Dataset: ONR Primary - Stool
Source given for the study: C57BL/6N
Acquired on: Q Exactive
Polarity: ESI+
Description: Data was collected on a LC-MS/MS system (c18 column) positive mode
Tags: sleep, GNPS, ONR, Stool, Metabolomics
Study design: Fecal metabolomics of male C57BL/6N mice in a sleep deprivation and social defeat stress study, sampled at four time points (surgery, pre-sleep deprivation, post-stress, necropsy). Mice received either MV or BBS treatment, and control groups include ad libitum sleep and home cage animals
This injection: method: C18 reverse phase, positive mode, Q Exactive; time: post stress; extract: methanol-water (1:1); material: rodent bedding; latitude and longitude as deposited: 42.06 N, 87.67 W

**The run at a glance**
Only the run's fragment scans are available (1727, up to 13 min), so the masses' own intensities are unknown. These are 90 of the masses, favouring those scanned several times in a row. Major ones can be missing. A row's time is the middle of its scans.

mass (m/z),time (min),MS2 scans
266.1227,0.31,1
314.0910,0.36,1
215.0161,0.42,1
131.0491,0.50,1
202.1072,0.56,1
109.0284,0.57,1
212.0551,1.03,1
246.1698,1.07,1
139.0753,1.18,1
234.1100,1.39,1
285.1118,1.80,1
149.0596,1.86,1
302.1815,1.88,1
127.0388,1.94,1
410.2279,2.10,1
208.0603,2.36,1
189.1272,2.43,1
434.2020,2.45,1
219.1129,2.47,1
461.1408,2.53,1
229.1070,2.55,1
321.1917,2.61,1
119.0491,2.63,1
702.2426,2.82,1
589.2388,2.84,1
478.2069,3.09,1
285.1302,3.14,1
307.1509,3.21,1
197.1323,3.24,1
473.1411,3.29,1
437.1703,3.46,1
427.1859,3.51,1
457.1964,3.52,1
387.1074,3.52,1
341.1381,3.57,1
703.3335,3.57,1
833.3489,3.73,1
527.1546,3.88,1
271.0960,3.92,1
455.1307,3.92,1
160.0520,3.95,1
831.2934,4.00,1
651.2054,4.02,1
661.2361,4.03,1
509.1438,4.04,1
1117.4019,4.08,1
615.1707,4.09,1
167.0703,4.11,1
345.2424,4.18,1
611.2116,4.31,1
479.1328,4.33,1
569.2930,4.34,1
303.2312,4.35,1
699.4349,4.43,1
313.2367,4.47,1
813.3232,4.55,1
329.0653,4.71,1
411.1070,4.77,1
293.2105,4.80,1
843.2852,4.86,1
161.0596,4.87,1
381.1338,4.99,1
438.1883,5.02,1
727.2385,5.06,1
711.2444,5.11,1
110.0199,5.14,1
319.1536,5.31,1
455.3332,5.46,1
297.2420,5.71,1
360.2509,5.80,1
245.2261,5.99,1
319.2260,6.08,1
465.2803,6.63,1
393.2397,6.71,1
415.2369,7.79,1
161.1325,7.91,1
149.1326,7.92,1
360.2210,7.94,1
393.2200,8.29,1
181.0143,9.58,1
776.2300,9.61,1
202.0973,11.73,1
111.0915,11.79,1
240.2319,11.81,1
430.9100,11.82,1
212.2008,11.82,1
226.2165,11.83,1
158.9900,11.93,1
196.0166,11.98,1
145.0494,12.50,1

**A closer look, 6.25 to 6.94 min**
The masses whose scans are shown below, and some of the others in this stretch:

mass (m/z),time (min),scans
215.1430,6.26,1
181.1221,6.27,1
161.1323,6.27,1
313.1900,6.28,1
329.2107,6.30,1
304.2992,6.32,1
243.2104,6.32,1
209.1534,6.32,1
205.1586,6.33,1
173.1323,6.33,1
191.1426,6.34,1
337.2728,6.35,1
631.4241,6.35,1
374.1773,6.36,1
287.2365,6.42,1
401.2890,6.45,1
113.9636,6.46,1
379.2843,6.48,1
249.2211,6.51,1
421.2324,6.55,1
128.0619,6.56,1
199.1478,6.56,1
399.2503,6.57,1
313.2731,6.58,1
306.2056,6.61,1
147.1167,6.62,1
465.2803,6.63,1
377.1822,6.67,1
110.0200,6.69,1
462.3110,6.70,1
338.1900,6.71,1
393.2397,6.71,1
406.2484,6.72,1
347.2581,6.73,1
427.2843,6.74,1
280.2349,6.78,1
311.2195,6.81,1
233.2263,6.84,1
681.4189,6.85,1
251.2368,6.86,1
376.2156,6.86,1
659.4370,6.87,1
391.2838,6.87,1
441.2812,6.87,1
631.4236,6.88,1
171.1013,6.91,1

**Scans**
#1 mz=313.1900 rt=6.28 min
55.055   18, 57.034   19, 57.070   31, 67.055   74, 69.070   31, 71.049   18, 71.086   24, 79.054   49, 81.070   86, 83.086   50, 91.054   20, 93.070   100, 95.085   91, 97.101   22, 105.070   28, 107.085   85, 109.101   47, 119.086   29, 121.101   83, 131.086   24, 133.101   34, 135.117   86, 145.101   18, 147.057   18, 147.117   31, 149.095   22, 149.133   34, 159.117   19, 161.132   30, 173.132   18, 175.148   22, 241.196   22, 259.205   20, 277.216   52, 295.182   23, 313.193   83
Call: Low-mass fragments fit 173.132 C13H17+, 161.132 C12H17+, 159.117 C12H15+, 149.133 C11H17+, 147.117 C11H15+, 145.101 C11H13+, 135.117 C10H15+, 133.101 C10H13+, 131.086 C10H11+, 121.101 C9H13+, 119.086 C9H11+, 109.101 C8H13+, 107.085 C8H11+, 105.070 C8H9+, 97.101 C7H13+, 95.085 C7H11+, 93.070 C7H9+, 91.054 C7H7+, 83.086 C6H11+, 81.070 C6H9+, 79.054 C6H7+, 71.086 C5H11+, 71.049 C4H7O+, 69.070 C5H9+, 67.055 C5H7+, 57.070 C4H9+, 57.034 C3H5O+, 55.055 C4H7+.

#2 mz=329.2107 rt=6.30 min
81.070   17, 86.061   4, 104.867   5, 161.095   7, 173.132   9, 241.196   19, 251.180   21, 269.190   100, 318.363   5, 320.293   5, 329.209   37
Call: The ion is C21H29O3+. Estimated probability 0.99. Likely class: Steroids and steroid derivatives.
Peak assignments:
m/z 329.209 precursor
m/z 269.190 C19H25O+
m/z 251.180 C19H23+
m/z 241.196 C18H25+
m/z 173.132 C13H17+
m/z 161.095 C11H13O+
m/z 81.070 C6H9+

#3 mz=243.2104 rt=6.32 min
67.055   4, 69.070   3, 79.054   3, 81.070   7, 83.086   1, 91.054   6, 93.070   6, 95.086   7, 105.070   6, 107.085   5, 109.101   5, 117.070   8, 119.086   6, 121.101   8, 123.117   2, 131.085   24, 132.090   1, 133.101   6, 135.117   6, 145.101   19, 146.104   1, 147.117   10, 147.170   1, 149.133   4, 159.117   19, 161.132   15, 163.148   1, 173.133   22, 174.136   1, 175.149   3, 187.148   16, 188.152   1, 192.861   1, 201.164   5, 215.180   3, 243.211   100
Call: The ion is C18H27+. Estimated probability 1.00.
Chance of each structure for C18H28O [M+H-H2O]+:
CCC=CCC=CCC=CC=CC(O)CC=CCC (in silico) 0.04
CCC=CCC=CC=CC(O)CC=CCC=CCC (in silico) 0.03
CCC=CCC=CCC=CCC=CC=CC(O)CC (in silico) 0.03
other 0.90
Peak assignments:
m/z 243.211 precursor
m/z 215.180 C16H23+
m/z 201.164 C15H21+
m/z 187.148 C14H19+
m/z 175.149 C13H19+
m/z 173.133 C13H17+
m/z 161.132 C12H17+
m/z 159.117 C12H15+
m/z 149.133 C11H17+
m/z 147.117 C11H15+
m/z 145.101 C11H13+
m/z 135.117 C10H15+
m/z 133.101 C10H13+
m/z 131.085 C10H11+
m/z 123.117 C9H15+
m/z 121.101 C9H13+
m/z 119.086 C9H11+
m/z 117.070 C9H9+
m/z 109.101 C8H13+
m/z 107.085 C8H11+
m/z 105.070 C8H9+
m/z 95.086 C7H11+
m/z 93.070 C7H9+
m/z 91.054 C7H7+
m/z 83.086 C6H11+
m/z 81.070 C6H9+
m/z 79.054 C6H7+
m/z 69.070 C5H9+
m/z 67.055 C5H7+

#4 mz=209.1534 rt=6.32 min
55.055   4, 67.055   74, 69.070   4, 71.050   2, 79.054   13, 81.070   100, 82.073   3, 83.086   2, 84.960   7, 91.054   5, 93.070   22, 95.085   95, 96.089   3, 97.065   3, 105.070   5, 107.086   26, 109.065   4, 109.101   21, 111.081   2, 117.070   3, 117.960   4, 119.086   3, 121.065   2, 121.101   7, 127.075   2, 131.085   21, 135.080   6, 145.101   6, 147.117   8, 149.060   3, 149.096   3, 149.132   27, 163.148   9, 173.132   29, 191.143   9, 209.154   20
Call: The ion is C13H21O2+. Estimated probability 1.00.
Peak assignments:
m/z 209.154 precursor
m/z 191.143 C13H19O+
m/z 173.132 C13H17+
m/z 163.148 C12H19+
m/z 149.132 C11H17+
m/z 147.117 C11H15+
m/z 145.101 C11H13+
m/z 135.080 C9H11O+
m/z 131.085 C10H11+
m/z 121.101 C9H13+
m/z 109.101 C8H13+
m/z 107.086 C8H11+
m/z 105.070 C8H9+
m/z 95.085 C7H11+
m/z 93.070 C7H9+
m/z 91.054 C7H7+
m/z 81.070 C6H9+
m/z 79.054 C6H7+
m/z 67.055 C5H7+

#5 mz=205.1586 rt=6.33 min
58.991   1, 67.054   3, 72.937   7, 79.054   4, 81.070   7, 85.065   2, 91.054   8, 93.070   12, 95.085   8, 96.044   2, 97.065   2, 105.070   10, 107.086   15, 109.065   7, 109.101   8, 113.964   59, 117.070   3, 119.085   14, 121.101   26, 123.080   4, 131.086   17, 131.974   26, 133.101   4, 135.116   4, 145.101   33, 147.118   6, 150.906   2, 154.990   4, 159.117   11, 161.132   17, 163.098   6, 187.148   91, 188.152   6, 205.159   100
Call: The ion is C14H21O+. Estimated probability 1.00.
Peak assignments:
m/z 205.159 precursor
m/z 187.148 C14H19+
m/z 161.132 C12H17+
m/z 159.117 C12H15+
m/z 147.118 C11H15+
m/z 145.101 C11H13+
m/z 133.101 C10H13+
m/z 131.086 C10H11+
m/z 123.080 C8H11O+
m/z 121.101 C9H13+
m/z 119.085 C9H11+
m/z 109.101 C8H13+
m/z 109.065 C7H9O+
m/z 107.086 C8H11+
m/z 105.070 C8H9+
m/z 95.085 C7H11+
m/z 93.070 C7H9+
m/z 91.054 C7H7+
m/z 81.070 C6H9+
m/z 79.054 C6H7+

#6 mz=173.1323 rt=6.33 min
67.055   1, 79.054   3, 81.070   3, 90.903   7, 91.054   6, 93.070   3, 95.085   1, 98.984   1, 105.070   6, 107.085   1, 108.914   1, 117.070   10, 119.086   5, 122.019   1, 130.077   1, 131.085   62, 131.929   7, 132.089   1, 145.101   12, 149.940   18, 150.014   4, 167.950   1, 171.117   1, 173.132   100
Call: The ion is C13H17+. Estimated probability 0.98.
Peak assignments:
m/z 173.132 precursor
m/z 145.101 C11H13+
m/z 131.085 C10H11+
m/z 119.086 C9H11+
m/z 117.070 C9H9+
m/z 105.070 C8H9+
m/z 93.070 C7H9+
m/z 91.054 C7H7+
m/z 81.070 C6H9+
m/z 79.054 C6H7+

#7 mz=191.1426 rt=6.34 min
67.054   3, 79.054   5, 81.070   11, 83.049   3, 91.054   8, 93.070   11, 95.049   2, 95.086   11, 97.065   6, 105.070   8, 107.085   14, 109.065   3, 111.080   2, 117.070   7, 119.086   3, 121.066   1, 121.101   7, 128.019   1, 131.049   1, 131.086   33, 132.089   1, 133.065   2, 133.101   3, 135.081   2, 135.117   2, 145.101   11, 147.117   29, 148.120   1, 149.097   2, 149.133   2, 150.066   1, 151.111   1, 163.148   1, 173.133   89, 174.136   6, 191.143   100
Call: The ion is C13H19O+. Estimated probability 1.00.
Peak assignments:
m/z 191.143 precursor
m/z 173.133 C13H17+
m/z 147.117 C11H15+
m/z 145.101 C11H13+
m/z 131.086 C10H11+
m/z 121.101 C9H13+
m/z 117.070 C9H9+
m/z 107.085 C8H11+
m/z 105.070 C8H9+
m/z 97.065 C6H9O+
m/z 95.086 C7H11+
m/z 93.070 C7H9+
m/z 91.054 C7H7+
m/z 81.070 C6H9+
m/z 79.054 C6H7+

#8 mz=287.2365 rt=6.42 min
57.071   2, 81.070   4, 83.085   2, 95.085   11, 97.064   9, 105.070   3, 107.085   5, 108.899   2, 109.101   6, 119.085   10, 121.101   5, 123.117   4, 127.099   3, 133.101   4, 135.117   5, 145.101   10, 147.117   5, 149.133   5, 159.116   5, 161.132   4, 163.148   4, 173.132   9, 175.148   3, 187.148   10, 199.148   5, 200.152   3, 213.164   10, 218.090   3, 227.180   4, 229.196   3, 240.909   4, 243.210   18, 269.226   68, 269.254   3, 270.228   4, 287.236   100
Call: The ion is C20H31O+. Estimated probability 1.00.
Peak assignments:
m/z 287.236 precursor
m/z 269.226 C20H29+
m/z 243.210 C18H27+
m/z 229.196 C17H25+
m/z 227.180 C17H23+
m/z 213.164 C16H21+
m/z 199.148 C15H19+
m/z 187.148 C14H19+
m/z 175.148 C13H19+
m/z 173.132 C13H17+
m/z 163.148 C12H19+
m/z 161.132 C12H17+
m/z 159.116 C12H15+
m/z 149.133 C11H17+
m/z 147.117 C11H15+
m/z 145.101 C11H13+
m/z 135.117 C10H15+
m/z 133.101 C10H13+
m/z 123.117 C9H15+
m/z 121.101 C9H13+
m/z 119.085 C9H11+
m/z 109.101 C8H13+
m/z 107.085 C8H11+
m/z 97.064 C6H9O+
m/z 95.085 C7H11+
m/z 81.070 C6H9+

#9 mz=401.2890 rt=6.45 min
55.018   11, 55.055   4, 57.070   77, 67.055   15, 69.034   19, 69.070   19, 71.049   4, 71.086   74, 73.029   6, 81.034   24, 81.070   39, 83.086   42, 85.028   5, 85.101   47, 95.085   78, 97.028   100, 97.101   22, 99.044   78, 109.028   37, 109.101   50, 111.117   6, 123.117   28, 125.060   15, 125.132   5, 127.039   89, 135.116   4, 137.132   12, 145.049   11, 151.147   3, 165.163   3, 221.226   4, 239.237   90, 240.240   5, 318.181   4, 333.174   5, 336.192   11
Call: The ion is C22H41O6+. Estimated probability 1.00.
Peak assignments:
m/z 239.237 C16H31O+
m/z 145.049 C6H9O4+
m/z 137.132 C10H17+
m/z 127.039 C6H7O3+
m/z 125.132 C9H17+
m/z 125.060 C7H9O2+
m/z 123.117 C9H15+
m/z 111.117 C8H15+
m/z 109.101 C8H13+
m/z 109.028 C6H5O2+
m/z 99.044 C5H7O2+
m/z 97.101 C7H13+
m/z 97.028 C5H5O2+
m/z 95.085 C7H11+
m/z 85.101 C6H13+
m/z 85.028 C4H5O2+
m/z 83.086 C6H11+
m/z 81.070 C6H9+
m/z 81.034 C5H5O+
m/z 73.029 C3H5O2+
m/z 71.086 C5H11+
m/z 71.049 C4H7O+
m/z 69.070 C5H9+
m/z 69.034 C4H5O+
m/z 67.055 C5H7+
m/z 57.070 C4H9+
m/z 55.055 C4H7+
m/z 55.018 C3H3O+

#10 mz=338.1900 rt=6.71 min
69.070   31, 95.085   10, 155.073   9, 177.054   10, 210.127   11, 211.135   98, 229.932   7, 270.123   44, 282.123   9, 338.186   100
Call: Low-mass fragments fit 95.085 C7H11+, 69.070 C5H9+.

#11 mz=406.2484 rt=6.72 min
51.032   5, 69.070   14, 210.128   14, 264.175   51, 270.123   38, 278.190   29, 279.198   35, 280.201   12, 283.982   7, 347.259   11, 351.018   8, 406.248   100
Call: The ion is C25H32N3O2+. Estimated probability 1.00.
Peak assignments:
m/z 406.248 precursor
m/z 279.198 C20H25N+•
m/z 278.190 C20H24N+
m/z 270.123 C15H16N3O2+
m/z 264.175 C19H22N+
m/z 210.128 C15H16N+
m/z 69.070 C5H9+

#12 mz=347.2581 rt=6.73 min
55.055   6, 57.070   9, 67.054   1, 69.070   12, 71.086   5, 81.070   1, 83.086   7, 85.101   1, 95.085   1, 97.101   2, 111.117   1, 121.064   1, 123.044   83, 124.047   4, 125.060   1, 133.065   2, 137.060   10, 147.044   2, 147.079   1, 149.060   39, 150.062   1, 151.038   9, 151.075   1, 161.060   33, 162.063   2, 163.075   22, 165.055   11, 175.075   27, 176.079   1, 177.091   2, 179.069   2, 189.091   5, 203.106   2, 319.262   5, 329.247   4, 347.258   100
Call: The ion is C22H35O3+. Estimated probability 1.00.
Peak assignments:
m/z 347.258 precursor
m/z 329.247 C22H33O2+
m/z 319.262 C21H35O2+
m/z 189.091 C12H13O2+
m/z 175.075 C11H11O2+
m/z 165.055 C9H9O3+
m/z 163.075 C10H11O2+
m/z 161.060 C10H9O2+
m/z 151.038 C8H7O3+
m/z 149.060 C9H9O2+
m/z 137.060 C8H9O2+
m/z 123.044 C7H7O2+
m/z 83.086 C6H11+
m/z 71.086 C5H11+
m/z 69.070 C5H9+
m/z 57.070 C4H9+
m/z 55.055 C4H7+

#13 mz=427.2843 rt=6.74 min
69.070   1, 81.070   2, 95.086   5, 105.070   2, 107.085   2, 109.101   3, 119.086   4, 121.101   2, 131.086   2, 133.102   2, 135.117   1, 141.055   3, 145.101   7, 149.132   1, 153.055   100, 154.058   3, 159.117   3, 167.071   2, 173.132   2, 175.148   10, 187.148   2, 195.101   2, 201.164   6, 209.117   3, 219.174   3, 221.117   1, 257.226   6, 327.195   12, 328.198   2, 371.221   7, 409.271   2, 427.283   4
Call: The ion is C27H39O4+. Estimated probability 0.94.
Peak assignments:
m/z 427.283 precursor
m/z 371.221 C23H31O4+
m/z 327.195 C21H27O3+
m/z 257.226 C19H29+
m/z 201.164 C15H21+
m/z 175.148 C13H19+
m/z 153.055 C8H9O3+
m/z 145.101 C11H13+
m/z 119.086 C9H11+
m/z 95.086 C7H11+

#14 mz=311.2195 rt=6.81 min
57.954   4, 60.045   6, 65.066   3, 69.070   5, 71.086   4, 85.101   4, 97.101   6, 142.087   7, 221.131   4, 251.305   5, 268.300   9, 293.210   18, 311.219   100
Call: Neutral losses: H2O to 293.210. Low-mass fragments fit 97.101 C7H13+, 85.101 C6H13+, 71.086 C5H11+, 69.070 C5H9+, 60.045 C2H6NO+.

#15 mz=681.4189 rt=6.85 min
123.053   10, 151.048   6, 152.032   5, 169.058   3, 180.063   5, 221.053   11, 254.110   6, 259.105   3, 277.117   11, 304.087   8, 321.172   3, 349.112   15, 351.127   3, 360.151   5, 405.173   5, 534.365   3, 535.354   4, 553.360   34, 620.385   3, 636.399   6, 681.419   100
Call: Ion C36H58N4NaO7+, likely [M+Na]+ of C36H58N4O7; structure open. Estimated probability 0.87.
Chance of each structure for C36H58N4O7 [M+Na]+:
Fusaristatin A, C=C1NC(=O)C(C)C(CCC(C)C(=O)C=CC(C)=CCCC(C)CCCCCC)OC(=O)C(CCC(N)=O)NC(=O)C(C)CNC1=O 0.50
other 0.50
Peak assignments:
m/z 681.419 precursor
m/z 636.399 C35H55N3NaO6+
m/z 535.354 C33H47N2O4+
m/z 534.365 C31H49N3NaO3+
m/z 405.173 C17H26N4NaO6+
m/z 360.151 C27H20O+•
m/z 351.127 C13H20N4NaO6+
m/z 349.112 C13H18N4NaO6+
m/z 259.105 C12H16N2NaO3+
m/z 254.110 C9H17N3NaO4+
m/z 221.053 C8H10N2NaO4+
m/z 180.063 C7H11NNaO3+
m/z 169.058 C5H10N2NaO3+
m/z 152.032 C5H7NNaO3+
m/z 151.048 C5H8N2NaO2+
m/z 123.053 C4H8N2NaO+

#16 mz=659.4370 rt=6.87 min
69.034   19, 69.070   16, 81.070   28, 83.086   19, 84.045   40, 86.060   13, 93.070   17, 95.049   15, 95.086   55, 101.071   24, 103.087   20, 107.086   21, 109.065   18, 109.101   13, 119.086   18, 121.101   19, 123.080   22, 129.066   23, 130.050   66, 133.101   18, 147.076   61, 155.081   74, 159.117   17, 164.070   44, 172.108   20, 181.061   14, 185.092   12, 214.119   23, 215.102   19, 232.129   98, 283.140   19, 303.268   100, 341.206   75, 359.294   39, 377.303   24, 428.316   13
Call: Comes out with scan 15, and together they fit one molecule, C36H58N4O7, as [M+Na]+ there and [M+H]+ here. [M+H]+ of C36H58N4O7; a weak lead is Fusaristatin A, C=C1NC(=O)C(C)C(CCC(C)C(=O)C=CC(C)=CCCC(C)CCCCCC)OC(=O)C(CCC(N)=O)NC(=O)C(C)CNC1=O or something close to it. Estimated probability 0.68.
Peak assignments:
m/z 428.316 C27H42NO3+
m/z 359.294 C24H39O2+
m/z 341.206 C17H29N2O5+
m/z 303.268 C21H35O+
m/z 283.140 C12H19N4O4+
m/z 232.129 C9H18N3O4+
m/z 215.102 C9H15N2O4+
m/z 214.119 C9H16N3O3+
m/z 185.092 C8H13N2O3+
m/z 181.061 C8H9N2O3+
m/z 172.108 C7H14N3O2+
m/z 164.070 C9H10NO2+
m/z 159.117 C12H15+
m/z 155.081 C7H11N2O2+
m/z 147.076 C5H11N2O3+
m/z 133.101 C10H13+
m/z 130.050 C5H8NO3+
m/z 129.066 C5H9N2O2+
m/z 123.080 C8H11O+
m/z 121.101 C9H13+
m/z 119.086 C9H11+
m/z 109.101 C8H13+
m/z 109.065 C7H9O+
m/z 107.086 C8H11+
m/z 103.087 C4H11N2O+
m/z 101.071 C4H9N2O+
m/z 95.086 C7H11+
m/z 95.049 C6H7O+
m/z 93.070 C7H9+
m/z 86.060 C4H8NO+
m/z 84.045 C4H6NO+
m/z 83.086 C6H11+
m/z 81.070 C6H9+
m/z 69.070 C5H9+
m/z 69.034 C4H5O+

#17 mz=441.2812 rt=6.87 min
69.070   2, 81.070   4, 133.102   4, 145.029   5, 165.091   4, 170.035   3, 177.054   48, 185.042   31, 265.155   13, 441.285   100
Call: Low-mass fragments fit 165.091 C10H13O2+, 81.070 C6H9+, 69.070 C5H9+.

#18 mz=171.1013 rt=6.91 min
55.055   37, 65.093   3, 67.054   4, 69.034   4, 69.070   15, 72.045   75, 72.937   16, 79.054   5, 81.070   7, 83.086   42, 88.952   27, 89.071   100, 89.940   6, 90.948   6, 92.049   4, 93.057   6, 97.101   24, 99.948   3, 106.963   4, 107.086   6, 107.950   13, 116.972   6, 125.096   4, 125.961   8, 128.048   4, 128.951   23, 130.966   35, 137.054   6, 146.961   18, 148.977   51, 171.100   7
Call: Ion formula probably C9H15O3+. Possibly formed in the source. Much of the strong signal is not assigned to this ion.

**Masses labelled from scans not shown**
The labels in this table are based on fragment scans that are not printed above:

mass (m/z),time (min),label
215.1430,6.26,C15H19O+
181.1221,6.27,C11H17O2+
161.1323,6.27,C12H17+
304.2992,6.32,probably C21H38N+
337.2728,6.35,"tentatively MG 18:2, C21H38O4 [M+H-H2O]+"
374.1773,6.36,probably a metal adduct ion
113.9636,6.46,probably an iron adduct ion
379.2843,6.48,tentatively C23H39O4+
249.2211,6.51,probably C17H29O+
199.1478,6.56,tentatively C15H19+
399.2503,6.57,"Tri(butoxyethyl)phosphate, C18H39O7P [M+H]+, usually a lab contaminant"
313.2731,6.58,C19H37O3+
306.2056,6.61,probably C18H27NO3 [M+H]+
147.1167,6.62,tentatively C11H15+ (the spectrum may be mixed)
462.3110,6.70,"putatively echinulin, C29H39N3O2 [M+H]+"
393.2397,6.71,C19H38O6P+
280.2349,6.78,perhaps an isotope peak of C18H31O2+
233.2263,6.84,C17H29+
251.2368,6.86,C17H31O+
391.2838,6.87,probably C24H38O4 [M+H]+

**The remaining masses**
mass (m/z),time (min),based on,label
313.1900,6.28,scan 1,unknown
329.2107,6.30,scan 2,C21H29O3+
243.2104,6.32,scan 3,C18H27+
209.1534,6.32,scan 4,C13H21O2+
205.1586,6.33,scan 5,C14H21O+
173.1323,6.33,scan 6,C13H17+
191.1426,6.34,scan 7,C13H19O+
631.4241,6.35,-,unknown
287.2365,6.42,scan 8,C20H31O+
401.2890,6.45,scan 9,C22H41O6+
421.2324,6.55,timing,"probably [M+Na]+ of the molecule that gives 399.2503 (Tri(butoxyethyl)phosphate), usually a lab contaminant"
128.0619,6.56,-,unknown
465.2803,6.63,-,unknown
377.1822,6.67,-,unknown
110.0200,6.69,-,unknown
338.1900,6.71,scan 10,unknown
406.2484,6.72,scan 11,C25H32N3O2+
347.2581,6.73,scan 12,C22H35O3+
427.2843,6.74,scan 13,C27H39O4+
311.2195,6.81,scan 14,unknown
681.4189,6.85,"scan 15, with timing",probably [M+Na]+ of the molecule that gives 659.4370 (tentatively Fusaristatin A or an isomer)
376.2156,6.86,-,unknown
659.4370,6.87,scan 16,"tentatively Fusaristatin A or an isomer, C36H58N4O7 [M+H]+"
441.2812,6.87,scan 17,unknown
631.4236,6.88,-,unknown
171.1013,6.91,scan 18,tentatively C9H15O3+ (the spectrum may be mixed)

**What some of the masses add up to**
- At 6.57 min, 2 masses probably come from one molecule, Tri(butoxyethyl)phosphate (C18H39O7P), usually a lab contaminant: 399.2503 [M+H]+ and 421.2324 [M+Na]+.
- At 6.87 min, 2 masses probably come from one molecule, tentatively Fusaristatin A or an isomer (C36H58N4O7): 659.4370 [M+H]+ and 681.4189 [M+Na]+.